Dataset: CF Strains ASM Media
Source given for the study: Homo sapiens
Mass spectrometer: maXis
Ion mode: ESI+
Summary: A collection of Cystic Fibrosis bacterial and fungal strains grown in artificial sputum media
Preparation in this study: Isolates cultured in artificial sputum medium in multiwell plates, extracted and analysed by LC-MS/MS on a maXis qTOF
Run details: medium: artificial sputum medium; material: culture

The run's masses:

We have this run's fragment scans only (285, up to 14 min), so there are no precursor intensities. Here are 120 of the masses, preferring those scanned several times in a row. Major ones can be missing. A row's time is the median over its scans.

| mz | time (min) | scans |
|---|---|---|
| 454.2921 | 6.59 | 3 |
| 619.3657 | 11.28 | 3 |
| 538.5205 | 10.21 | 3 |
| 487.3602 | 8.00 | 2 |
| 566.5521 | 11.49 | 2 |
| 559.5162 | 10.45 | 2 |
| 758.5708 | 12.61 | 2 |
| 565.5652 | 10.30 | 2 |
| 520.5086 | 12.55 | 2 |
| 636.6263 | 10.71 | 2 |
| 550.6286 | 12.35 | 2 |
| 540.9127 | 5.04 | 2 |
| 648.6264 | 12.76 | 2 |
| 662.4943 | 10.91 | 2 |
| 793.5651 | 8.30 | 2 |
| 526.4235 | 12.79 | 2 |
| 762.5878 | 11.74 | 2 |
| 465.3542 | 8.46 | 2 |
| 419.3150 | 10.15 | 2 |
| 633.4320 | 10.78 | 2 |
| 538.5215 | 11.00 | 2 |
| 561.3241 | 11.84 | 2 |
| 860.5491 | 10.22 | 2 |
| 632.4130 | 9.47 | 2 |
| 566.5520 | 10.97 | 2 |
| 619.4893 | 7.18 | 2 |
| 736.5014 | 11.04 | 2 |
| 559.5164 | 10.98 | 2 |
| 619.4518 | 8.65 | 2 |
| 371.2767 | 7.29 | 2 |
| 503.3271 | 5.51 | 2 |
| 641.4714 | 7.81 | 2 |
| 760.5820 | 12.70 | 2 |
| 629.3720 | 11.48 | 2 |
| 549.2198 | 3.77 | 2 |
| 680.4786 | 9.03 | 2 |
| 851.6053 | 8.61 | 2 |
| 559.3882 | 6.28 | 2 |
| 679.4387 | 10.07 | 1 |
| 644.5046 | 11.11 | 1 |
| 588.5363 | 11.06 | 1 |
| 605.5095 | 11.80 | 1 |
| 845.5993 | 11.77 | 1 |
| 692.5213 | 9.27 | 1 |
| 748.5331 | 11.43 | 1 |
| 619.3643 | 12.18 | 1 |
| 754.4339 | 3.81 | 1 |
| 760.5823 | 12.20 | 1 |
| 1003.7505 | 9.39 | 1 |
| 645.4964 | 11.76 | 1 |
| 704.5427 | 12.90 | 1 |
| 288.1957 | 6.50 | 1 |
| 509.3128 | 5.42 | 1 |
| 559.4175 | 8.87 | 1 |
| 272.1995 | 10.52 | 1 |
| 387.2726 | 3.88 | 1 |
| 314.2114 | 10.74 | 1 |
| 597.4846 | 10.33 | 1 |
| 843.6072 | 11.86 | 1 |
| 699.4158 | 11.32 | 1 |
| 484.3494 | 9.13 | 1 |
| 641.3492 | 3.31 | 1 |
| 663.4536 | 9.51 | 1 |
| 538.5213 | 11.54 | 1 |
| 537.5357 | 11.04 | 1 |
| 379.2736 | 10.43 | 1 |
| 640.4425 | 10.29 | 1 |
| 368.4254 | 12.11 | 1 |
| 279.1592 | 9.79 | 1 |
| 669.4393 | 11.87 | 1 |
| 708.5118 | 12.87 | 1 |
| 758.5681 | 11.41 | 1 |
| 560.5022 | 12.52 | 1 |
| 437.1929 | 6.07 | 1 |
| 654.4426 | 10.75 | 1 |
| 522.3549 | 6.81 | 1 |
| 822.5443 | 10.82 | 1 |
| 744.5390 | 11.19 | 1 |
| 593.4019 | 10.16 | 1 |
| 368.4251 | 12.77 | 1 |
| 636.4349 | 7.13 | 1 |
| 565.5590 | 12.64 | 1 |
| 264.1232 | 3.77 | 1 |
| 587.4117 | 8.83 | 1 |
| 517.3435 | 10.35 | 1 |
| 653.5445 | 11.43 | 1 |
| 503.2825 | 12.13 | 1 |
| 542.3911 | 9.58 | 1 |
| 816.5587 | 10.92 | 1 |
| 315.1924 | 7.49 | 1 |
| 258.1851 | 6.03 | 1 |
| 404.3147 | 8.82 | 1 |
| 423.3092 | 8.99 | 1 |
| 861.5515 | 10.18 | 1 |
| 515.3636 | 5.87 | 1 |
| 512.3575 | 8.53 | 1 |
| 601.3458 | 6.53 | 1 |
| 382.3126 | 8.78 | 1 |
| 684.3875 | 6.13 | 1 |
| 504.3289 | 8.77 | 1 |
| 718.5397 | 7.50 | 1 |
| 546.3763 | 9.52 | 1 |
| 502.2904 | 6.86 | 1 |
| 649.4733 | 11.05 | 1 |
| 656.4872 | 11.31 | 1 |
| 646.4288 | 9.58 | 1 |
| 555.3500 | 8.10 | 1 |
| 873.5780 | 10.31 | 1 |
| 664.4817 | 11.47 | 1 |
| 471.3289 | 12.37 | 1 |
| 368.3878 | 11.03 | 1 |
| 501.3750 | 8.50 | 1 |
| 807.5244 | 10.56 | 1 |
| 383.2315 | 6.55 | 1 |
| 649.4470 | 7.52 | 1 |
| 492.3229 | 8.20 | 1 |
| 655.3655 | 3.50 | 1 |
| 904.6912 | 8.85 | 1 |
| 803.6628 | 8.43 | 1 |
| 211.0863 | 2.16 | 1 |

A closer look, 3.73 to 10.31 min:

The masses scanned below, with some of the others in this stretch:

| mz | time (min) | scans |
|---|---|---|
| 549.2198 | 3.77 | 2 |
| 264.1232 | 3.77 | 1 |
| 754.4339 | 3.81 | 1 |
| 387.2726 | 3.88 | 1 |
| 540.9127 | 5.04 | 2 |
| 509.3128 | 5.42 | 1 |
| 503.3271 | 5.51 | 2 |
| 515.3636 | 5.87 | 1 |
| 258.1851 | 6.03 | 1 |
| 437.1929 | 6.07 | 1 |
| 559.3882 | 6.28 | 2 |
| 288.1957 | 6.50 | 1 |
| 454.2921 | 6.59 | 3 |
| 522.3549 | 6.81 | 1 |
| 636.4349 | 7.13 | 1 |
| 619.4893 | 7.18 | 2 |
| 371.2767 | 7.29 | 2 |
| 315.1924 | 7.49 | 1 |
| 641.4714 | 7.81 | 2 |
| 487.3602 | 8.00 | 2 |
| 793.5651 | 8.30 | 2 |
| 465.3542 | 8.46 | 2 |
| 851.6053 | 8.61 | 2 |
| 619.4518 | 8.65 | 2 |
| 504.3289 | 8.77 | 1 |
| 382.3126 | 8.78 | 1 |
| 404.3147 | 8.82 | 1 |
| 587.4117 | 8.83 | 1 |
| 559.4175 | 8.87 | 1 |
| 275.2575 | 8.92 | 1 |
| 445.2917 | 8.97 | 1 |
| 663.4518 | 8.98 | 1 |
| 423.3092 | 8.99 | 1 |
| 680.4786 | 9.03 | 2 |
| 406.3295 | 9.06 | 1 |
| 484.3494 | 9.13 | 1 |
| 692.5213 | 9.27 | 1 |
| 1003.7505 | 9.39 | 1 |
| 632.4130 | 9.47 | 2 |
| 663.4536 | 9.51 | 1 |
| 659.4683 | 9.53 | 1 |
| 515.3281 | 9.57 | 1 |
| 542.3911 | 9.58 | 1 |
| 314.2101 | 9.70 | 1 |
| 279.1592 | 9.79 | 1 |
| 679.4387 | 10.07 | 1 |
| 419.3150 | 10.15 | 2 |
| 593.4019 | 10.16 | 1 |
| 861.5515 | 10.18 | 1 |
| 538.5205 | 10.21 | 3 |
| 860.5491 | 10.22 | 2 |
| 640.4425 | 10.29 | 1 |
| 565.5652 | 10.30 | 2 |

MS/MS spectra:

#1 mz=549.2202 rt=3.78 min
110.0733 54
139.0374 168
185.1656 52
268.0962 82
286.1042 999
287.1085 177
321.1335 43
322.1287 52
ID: Likely formula C14H17NO4 ([2M+Na]+, ion C28H34N2NaO8+). This ion alone may not settle the call.
Peak formulas, by exact mass: m/z 139.0374 C5H8NaO3+; m/z 185.1656 C10H21N2O+; m/z 286.1042 C14H17NNaO4+

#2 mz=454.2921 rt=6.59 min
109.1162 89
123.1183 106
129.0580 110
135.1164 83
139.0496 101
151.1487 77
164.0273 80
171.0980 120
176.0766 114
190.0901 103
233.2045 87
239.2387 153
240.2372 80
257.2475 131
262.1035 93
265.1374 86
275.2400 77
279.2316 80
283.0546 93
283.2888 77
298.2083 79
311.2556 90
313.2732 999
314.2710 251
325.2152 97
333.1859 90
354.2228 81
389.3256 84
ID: Lipid: LPE 16:0 (C21H44NO7P, [M+H]+).
Peak formulas, by exact mass: m/z 135.1164 C10H15+; m/z 151.1487 C11H19+; m/z 239.2387 C16H31O+; m/z 257.2475 C16H33O2+; m/z 262.1035 C7H21NO7P+; m/z 279.2316 C18H31O2+; m/z 311.2556 C19H35O3+; m/z 313.2732 C19H37O3+; m/z 314.2710 C18H36NO3+; m/z 325.2152 C15H34O5P+

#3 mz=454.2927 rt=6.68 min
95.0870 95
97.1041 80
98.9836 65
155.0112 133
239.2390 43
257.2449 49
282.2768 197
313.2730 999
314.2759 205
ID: lysophosphatidylethanolamine; LPE 16:0; C21H44NO7P; [M+H]+.
Peak formulas, by exact mass: m/z 98.9836 H4O4P+; m/z 155.0112 C3H8O5P+; m/z 239.2390 C16H31O+; m/z 282.2768 C18H36NO+; m/z 313.2730 C19H37O3+

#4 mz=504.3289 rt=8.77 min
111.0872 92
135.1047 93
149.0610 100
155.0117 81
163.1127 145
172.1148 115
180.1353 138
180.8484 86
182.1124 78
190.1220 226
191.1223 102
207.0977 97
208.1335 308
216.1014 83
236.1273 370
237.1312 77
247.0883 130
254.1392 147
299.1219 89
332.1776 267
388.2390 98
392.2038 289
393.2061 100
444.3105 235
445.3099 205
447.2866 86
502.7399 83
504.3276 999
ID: Precursor loses C2H4O2 to 444.3105. Small ions: 163.1127 C11H15O+. No formula scored well. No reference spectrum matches.

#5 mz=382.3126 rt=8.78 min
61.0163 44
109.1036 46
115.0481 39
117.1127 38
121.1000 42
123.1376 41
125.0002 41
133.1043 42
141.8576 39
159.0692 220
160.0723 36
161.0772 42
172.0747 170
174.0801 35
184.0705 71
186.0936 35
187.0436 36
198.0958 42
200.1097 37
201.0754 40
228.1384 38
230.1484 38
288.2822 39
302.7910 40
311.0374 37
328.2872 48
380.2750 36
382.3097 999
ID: Small ions: 117.1127 C4H13N4+. No formula scored well. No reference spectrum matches.

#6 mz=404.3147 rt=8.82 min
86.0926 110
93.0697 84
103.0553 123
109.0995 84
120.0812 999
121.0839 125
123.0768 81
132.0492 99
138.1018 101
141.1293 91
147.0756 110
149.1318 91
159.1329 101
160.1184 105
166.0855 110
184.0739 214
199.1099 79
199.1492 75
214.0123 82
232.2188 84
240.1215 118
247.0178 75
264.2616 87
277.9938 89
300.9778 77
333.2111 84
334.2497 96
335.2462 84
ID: [M+H]+ of C25H41NO3; probably Phe-C16:0, CCCCCCCCCCCCCCCC(=O)NC(Cc1ccccc1)C(=O)O or a near isomer.
Possible structures for C25H41NO3 [M+H]+ (probability): Phe-C16:0, CCCCCCCCCCCCCCCC(=O)NC(Cc1ccccc1)C(=O)O, p=0.43; something else, p=0.57
Peak formulas, by exact mass: m/z 93.0697 C7H9+; m/z 103.0553 C8H7+; m/z 120.0812 C8H10N+; m/z 149.1318 C11H17+; m/z 166.0855 C9H12NO2+; m/z 199.1492 C15H19+

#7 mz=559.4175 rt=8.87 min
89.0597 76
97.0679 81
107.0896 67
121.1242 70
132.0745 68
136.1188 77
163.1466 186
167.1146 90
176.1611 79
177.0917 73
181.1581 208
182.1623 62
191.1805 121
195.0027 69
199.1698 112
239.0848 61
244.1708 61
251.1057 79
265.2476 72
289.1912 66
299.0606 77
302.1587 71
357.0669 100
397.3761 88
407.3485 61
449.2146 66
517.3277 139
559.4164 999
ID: Small ions: 89.0597 C4H9O2+. Often a marker: 89.0597 (polyethylene glycol unit); isomers are possible. No formula scored well. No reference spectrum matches.

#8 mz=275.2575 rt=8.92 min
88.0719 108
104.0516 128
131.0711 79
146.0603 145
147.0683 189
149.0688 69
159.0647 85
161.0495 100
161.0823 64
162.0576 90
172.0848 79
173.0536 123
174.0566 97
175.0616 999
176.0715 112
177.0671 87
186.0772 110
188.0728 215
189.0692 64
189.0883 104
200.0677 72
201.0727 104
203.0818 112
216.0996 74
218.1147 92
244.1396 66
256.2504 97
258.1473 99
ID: Best ion formula, uncertain: C16H35O3+. This ion alone may not settle the call. Much of the strong signal is not assigned to this ion.

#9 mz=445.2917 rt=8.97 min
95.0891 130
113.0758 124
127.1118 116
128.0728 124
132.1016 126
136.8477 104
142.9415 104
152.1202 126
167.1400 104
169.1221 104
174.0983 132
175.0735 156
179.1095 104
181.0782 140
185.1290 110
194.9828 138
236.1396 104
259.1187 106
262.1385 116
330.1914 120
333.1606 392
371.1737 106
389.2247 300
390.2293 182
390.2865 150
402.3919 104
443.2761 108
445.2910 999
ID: Best ion formula, uncertain: C25H42NaO5+. This ion alone may not settle the call. Much of the strong signal is not assigned to this ion.

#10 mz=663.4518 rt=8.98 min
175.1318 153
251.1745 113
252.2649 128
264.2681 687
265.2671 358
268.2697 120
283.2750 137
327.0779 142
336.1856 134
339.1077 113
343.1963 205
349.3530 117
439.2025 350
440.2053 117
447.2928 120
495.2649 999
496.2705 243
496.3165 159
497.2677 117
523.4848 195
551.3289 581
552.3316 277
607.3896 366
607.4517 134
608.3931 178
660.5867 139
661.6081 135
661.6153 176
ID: [M+H]+ of C42H63O4P; a weak lead is Tris(2,4-di-tert-butylphenyl)phosphate, CC(C)(C)c1ccc(OP(=O)(Oc2ccc(C(C)(C)C)cc2C(C)(C)C)Oc2ccc(C(C)(C)C)cc2C(C)(C)C)c(C(C)(C)C)c1 or something close to it.

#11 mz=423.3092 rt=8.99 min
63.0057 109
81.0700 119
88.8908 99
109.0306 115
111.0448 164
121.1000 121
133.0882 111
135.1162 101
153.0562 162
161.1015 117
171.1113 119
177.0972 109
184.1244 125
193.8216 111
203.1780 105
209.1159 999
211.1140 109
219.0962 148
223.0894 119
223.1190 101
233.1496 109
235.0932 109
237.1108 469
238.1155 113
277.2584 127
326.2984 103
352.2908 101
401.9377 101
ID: Best ion formula, uncertain: C25H43O5+. A better scan would help confirm this.
Peak formulas, by exact mass: m/z 81.0700 C6H9+; m/z 111.0448 C6H7O2+; m/z 121.1000 C9H13+; m/z 135.1162 C10H15+; m/z 203.1780 C15H23+; m/z 209.1159 C12H17O3+; m/z 237.1108 C13H17O4+

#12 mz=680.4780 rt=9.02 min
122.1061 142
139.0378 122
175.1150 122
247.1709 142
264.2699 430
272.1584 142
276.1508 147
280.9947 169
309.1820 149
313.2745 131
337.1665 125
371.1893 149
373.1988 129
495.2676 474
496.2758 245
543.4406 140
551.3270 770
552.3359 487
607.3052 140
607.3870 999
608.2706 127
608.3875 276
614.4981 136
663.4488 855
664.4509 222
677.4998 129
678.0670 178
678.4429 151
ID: Elutes with scan 10, and the two masses fit one molecule, C42H63O4P, as [M+H]+ there and [M+NH4]+ here. So this ion is probably C42H67NO4P+.
Peak formulas, by exact mass: m/z 264.2699 C18H34N+; m/z 495.2676 C30H40O4P+; m/z 551.3270 C34H48O4P+; m/z 607.3870 C38H56O4P+ (C4H11N lost); m/z 663.4488 C42H64O4P+ (NH3 lost)

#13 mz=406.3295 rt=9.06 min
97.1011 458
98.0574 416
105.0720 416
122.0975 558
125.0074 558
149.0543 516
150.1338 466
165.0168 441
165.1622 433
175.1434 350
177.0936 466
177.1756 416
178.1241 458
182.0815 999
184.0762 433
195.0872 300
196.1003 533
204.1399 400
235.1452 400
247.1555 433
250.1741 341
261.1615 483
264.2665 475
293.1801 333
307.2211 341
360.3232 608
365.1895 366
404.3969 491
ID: Precursor loses CH2O2 to 360.3232. Small ions: 122.0975 C8H12N+, 97.1011 C7H13+. No formula scored well. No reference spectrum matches.

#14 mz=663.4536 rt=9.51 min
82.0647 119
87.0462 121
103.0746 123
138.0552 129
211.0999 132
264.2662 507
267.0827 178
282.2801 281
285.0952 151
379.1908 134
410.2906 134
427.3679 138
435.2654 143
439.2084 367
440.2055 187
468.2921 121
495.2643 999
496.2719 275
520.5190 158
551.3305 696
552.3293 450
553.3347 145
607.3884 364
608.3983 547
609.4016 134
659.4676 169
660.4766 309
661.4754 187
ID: [M+H]+ of C42H63O4P; a weak lead is Tris(2,4-di-tert-butylphenyl)phosphate, CC(C)(C)c1ccc(OP(=O)(Oc2ccc(C(C)(C)C)cc2C(C)(C)C)Oc2ccc(C(C)(C)C)cc2C(C)(C)C)c(C(C)(C)C)c1 or something close to it. Much of the strong signal is not assigned to this ion.

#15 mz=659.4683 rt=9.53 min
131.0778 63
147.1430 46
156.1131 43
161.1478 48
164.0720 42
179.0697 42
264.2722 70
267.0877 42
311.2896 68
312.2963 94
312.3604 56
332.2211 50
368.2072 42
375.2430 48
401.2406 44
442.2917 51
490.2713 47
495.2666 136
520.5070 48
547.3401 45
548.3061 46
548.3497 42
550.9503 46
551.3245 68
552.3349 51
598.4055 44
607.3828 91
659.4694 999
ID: Best ion formula, uncertain: C34H68NaO10+. This ion alone may not settle the call.

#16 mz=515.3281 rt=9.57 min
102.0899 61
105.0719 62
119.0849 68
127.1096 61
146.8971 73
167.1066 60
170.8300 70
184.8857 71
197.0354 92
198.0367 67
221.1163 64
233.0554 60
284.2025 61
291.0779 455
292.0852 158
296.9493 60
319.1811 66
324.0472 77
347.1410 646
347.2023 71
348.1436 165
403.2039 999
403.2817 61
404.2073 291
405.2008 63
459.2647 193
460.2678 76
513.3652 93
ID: Likely formula C31H47O4P ([M+H]+, ion C31H48O4P+).
Possible structures for C31H47O4P [M+H]+ (probability): CC(=O)CP(=O)(Oc1ccc(C(C)(C)C)cc1C(C)(C)C)Oc1ccc(C(C)(C)C)cc1C(C)(C)C (in silico), p=0.06; CC(C)(C)c1cc2c(c(C(C)(C)C)c1)OP(=O)(O)Oc1c(cc(C(C)(C)C)cc1C(C)(C)C)CCC2, p=0.06; something else, p=0.88
Peak formulas, by exact mass: m/z 119.0849 C9H11+; m/z 197.0354 C9H10O3P+; m/z 291.0779 C15H16O4P+; m/z 347.1410 C19H24O4P+; m/z 403.2039 C23H32O4P+; m/z 459.2647 C27H40O4P+ (C4H8 lost)

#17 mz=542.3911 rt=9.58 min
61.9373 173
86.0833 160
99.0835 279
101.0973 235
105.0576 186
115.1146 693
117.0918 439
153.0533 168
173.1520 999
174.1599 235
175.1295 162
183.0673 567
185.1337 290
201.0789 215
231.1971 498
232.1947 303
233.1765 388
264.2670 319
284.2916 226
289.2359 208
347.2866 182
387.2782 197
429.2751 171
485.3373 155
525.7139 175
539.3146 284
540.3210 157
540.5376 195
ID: Small ions: 174.1599 C8H20N3O+, 101.0973 C6H13O+. No formula scored well. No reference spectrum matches.

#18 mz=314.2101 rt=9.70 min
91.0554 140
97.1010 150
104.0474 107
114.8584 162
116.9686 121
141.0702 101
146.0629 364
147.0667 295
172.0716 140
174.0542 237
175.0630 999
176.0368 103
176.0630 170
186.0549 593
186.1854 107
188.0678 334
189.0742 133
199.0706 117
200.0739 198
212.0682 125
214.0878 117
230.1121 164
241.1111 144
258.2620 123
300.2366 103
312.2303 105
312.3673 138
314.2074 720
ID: Small ions: 141.0702 C11H9+, 97.1010 C7H13+, 91.0554 C7H7+. No formula scored well. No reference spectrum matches.

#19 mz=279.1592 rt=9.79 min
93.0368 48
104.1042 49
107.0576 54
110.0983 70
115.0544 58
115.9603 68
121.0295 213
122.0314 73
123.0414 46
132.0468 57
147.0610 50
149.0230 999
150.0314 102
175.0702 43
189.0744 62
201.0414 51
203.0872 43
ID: Likely formula C16H22O4 ([M+H]+, ion C16H23O4+).
Possible structures for C16H22O4 [M+H]+ (probability): Dibutyl phthalate, CCCCOC(=O)c1ccccc1C(=O)OCCCC, p=0.34; Octyl hydrogen phthalate, CCCCCCCCOC(=O)c1ccccc1C(=O)O, p=0.10; Diisobutyl phthalate, CC(C)COC(=O)c1ccccc1C(=O)OCC(C)C, p=0.08; Butyl isobutyl phthalate, CCCCOC(=O)c1ccccc1C(=O)OCC(C)C, p=0.04; something else, p=0.44
Peak formulas, by exact mass: m/z 115.0544 C9H7+; m/z 121.0295 C7H5O2+; m/z 149.0230 C8H5O3+

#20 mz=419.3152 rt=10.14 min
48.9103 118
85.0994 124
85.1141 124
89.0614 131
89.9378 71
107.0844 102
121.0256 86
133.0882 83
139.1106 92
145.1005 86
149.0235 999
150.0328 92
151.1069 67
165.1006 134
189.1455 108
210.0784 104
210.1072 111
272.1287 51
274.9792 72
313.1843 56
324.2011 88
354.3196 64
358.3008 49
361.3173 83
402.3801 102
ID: The ion is C26H43O4+. Likely class: Benzene and substituted derivatives.
Peak formulas, by exact mass: m/z 107.0844 C8H11+; m/z 139.1106 C9H15O+; m/z 145.1005 C11H13+; m/z 149.0235 C8H5O3+

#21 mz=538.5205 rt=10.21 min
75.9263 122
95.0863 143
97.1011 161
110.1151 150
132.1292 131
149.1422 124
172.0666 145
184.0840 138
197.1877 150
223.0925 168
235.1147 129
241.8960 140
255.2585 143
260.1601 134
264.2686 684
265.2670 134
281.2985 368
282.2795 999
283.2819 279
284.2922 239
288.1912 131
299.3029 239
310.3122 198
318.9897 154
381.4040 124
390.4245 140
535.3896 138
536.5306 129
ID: Fragments are those of a ceramide. Mass fits Cer 18:1;O2/16:0, C34H67NO3, as [M+H]+.
Peak formulas, by exact mass: m/z 95.0863 C7H11+; m/z 97.1011 C7H13+; m/z 264.2686 C18H34N+; m/z 282.2795 C18H36NO+; m/z 310.3122 C20H40NO+

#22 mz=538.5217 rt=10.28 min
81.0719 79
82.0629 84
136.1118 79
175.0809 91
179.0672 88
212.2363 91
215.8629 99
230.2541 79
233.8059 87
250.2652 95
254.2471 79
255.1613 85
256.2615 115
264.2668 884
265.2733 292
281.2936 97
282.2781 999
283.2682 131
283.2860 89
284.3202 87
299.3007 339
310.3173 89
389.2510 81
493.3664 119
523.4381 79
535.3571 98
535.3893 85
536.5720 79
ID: Fragments are those of a ceramide. Mass fits Cer 18:1;O2/16:0, C34H67NO3, as [M+H]+.
Peak formulas, by exact mass: m/z 136.1118 C9H14N+; m/z 212.2363 C14H30N+; m/z 254.2471 C16H32NO+; m/z 256.2615 C16H34NO+; m/z 264.2668 C18H34N+; m/z 282.2781 C18H36NO+

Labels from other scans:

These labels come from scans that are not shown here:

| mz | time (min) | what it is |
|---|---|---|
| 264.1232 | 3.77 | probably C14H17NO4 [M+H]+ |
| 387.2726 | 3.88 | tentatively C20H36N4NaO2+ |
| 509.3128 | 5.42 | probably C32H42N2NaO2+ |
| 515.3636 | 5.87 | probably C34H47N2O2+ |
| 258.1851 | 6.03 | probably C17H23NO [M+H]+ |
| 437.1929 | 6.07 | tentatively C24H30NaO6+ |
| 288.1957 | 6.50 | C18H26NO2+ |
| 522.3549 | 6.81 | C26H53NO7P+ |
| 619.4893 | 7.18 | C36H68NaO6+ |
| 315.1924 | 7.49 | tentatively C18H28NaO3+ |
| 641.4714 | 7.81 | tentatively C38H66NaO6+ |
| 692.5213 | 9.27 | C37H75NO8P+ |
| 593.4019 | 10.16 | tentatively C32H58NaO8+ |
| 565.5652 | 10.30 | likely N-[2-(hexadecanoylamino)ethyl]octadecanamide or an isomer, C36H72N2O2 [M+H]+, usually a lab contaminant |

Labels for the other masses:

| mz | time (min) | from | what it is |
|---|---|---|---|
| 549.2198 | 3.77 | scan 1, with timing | probably [2M+Na]+ of the molecule that gives 264.1232 (C14H17NO4) |
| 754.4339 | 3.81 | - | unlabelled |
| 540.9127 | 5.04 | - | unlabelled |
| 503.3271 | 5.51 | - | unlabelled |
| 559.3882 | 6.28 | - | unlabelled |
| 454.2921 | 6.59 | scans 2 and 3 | LPE 16:0, C21H44NO7P [M+H]+ |
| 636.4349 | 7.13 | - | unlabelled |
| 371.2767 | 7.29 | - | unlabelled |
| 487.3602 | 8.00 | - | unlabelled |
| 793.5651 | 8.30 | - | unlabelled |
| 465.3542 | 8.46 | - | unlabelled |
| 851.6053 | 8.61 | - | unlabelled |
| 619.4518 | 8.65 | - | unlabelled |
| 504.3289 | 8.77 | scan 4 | unlabelled |
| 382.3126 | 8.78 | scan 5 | unlabelled |
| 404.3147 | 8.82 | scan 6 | likely Phe-C16:0 or an isomer, C25H41NO3 [M+H]+ |
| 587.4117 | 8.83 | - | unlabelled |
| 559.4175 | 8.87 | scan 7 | unlabelled |
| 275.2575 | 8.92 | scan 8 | tentatively C16H35O3+ (the spectrum may be mixed) |
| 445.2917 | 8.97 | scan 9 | tentatively C25H42NaO5+ (the spectrum may be mixed) |
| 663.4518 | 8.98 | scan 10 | tentatively Tris(2,4-di-tert-butylphenyl)phosphate or an isomer, C42H63O4P [M+H]+, usually a lab contaminant |
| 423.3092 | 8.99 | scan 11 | tentatively C25H43O5+ |
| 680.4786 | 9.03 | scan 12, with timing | probably [M+NH4]+ of the molecule that gives 663.4518 (tentatively Tris(2,4-di-tert-butylphenyl)phosphate or an isomer), usually a lab contaminant |
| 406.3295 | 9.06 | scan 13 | unlabelled |
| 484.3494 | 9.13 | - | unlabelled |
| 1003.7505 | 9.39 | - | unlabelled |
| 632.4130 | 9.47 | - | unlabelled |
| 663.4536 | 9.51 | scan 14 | tentatively Tris(2,4-di-tert-butylphenyl)phosphate or an isomer, C42H63O4P [M+H]+ (the spectrum may be mixed), usually a lab contaminant |
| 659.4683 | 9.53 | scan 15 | tentatively C34H68NaO10+ |
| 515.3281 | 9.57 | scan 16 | probably C31H47O4P [M+H]+ |
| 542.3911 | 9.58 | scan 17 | unlabelled |
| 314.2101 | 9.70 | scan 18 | unlabelled |
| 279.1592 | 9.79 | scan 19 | probably C16H22O4 [M+H]+ |
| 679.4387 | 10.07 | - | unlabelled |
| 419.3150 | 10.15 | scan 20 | C26H43O4+ |
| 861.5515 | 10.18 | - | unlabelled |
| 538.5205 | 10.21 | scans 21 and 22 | Cer 18:1;O2/16:0, C34H67NO3 [M+H]+ |
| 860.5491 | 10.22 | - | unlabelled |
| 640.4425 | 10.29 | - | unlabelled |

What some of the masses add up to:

- At 3.77 min, 2 masses probably come from one molecule, C14H17NO4: 264.1232 [M+H]+ and 549.2198 [2M+Na]+.
- At 8.98 min, 2 masses probably come from one molecule, tentatively Tris(2,4-di-tert-butylphenyl)phosphate or an isomer (C42H63O4P), usually a lab contaminant: 663.4518 [M+H]+ and 680.4786 [M+NH4]+.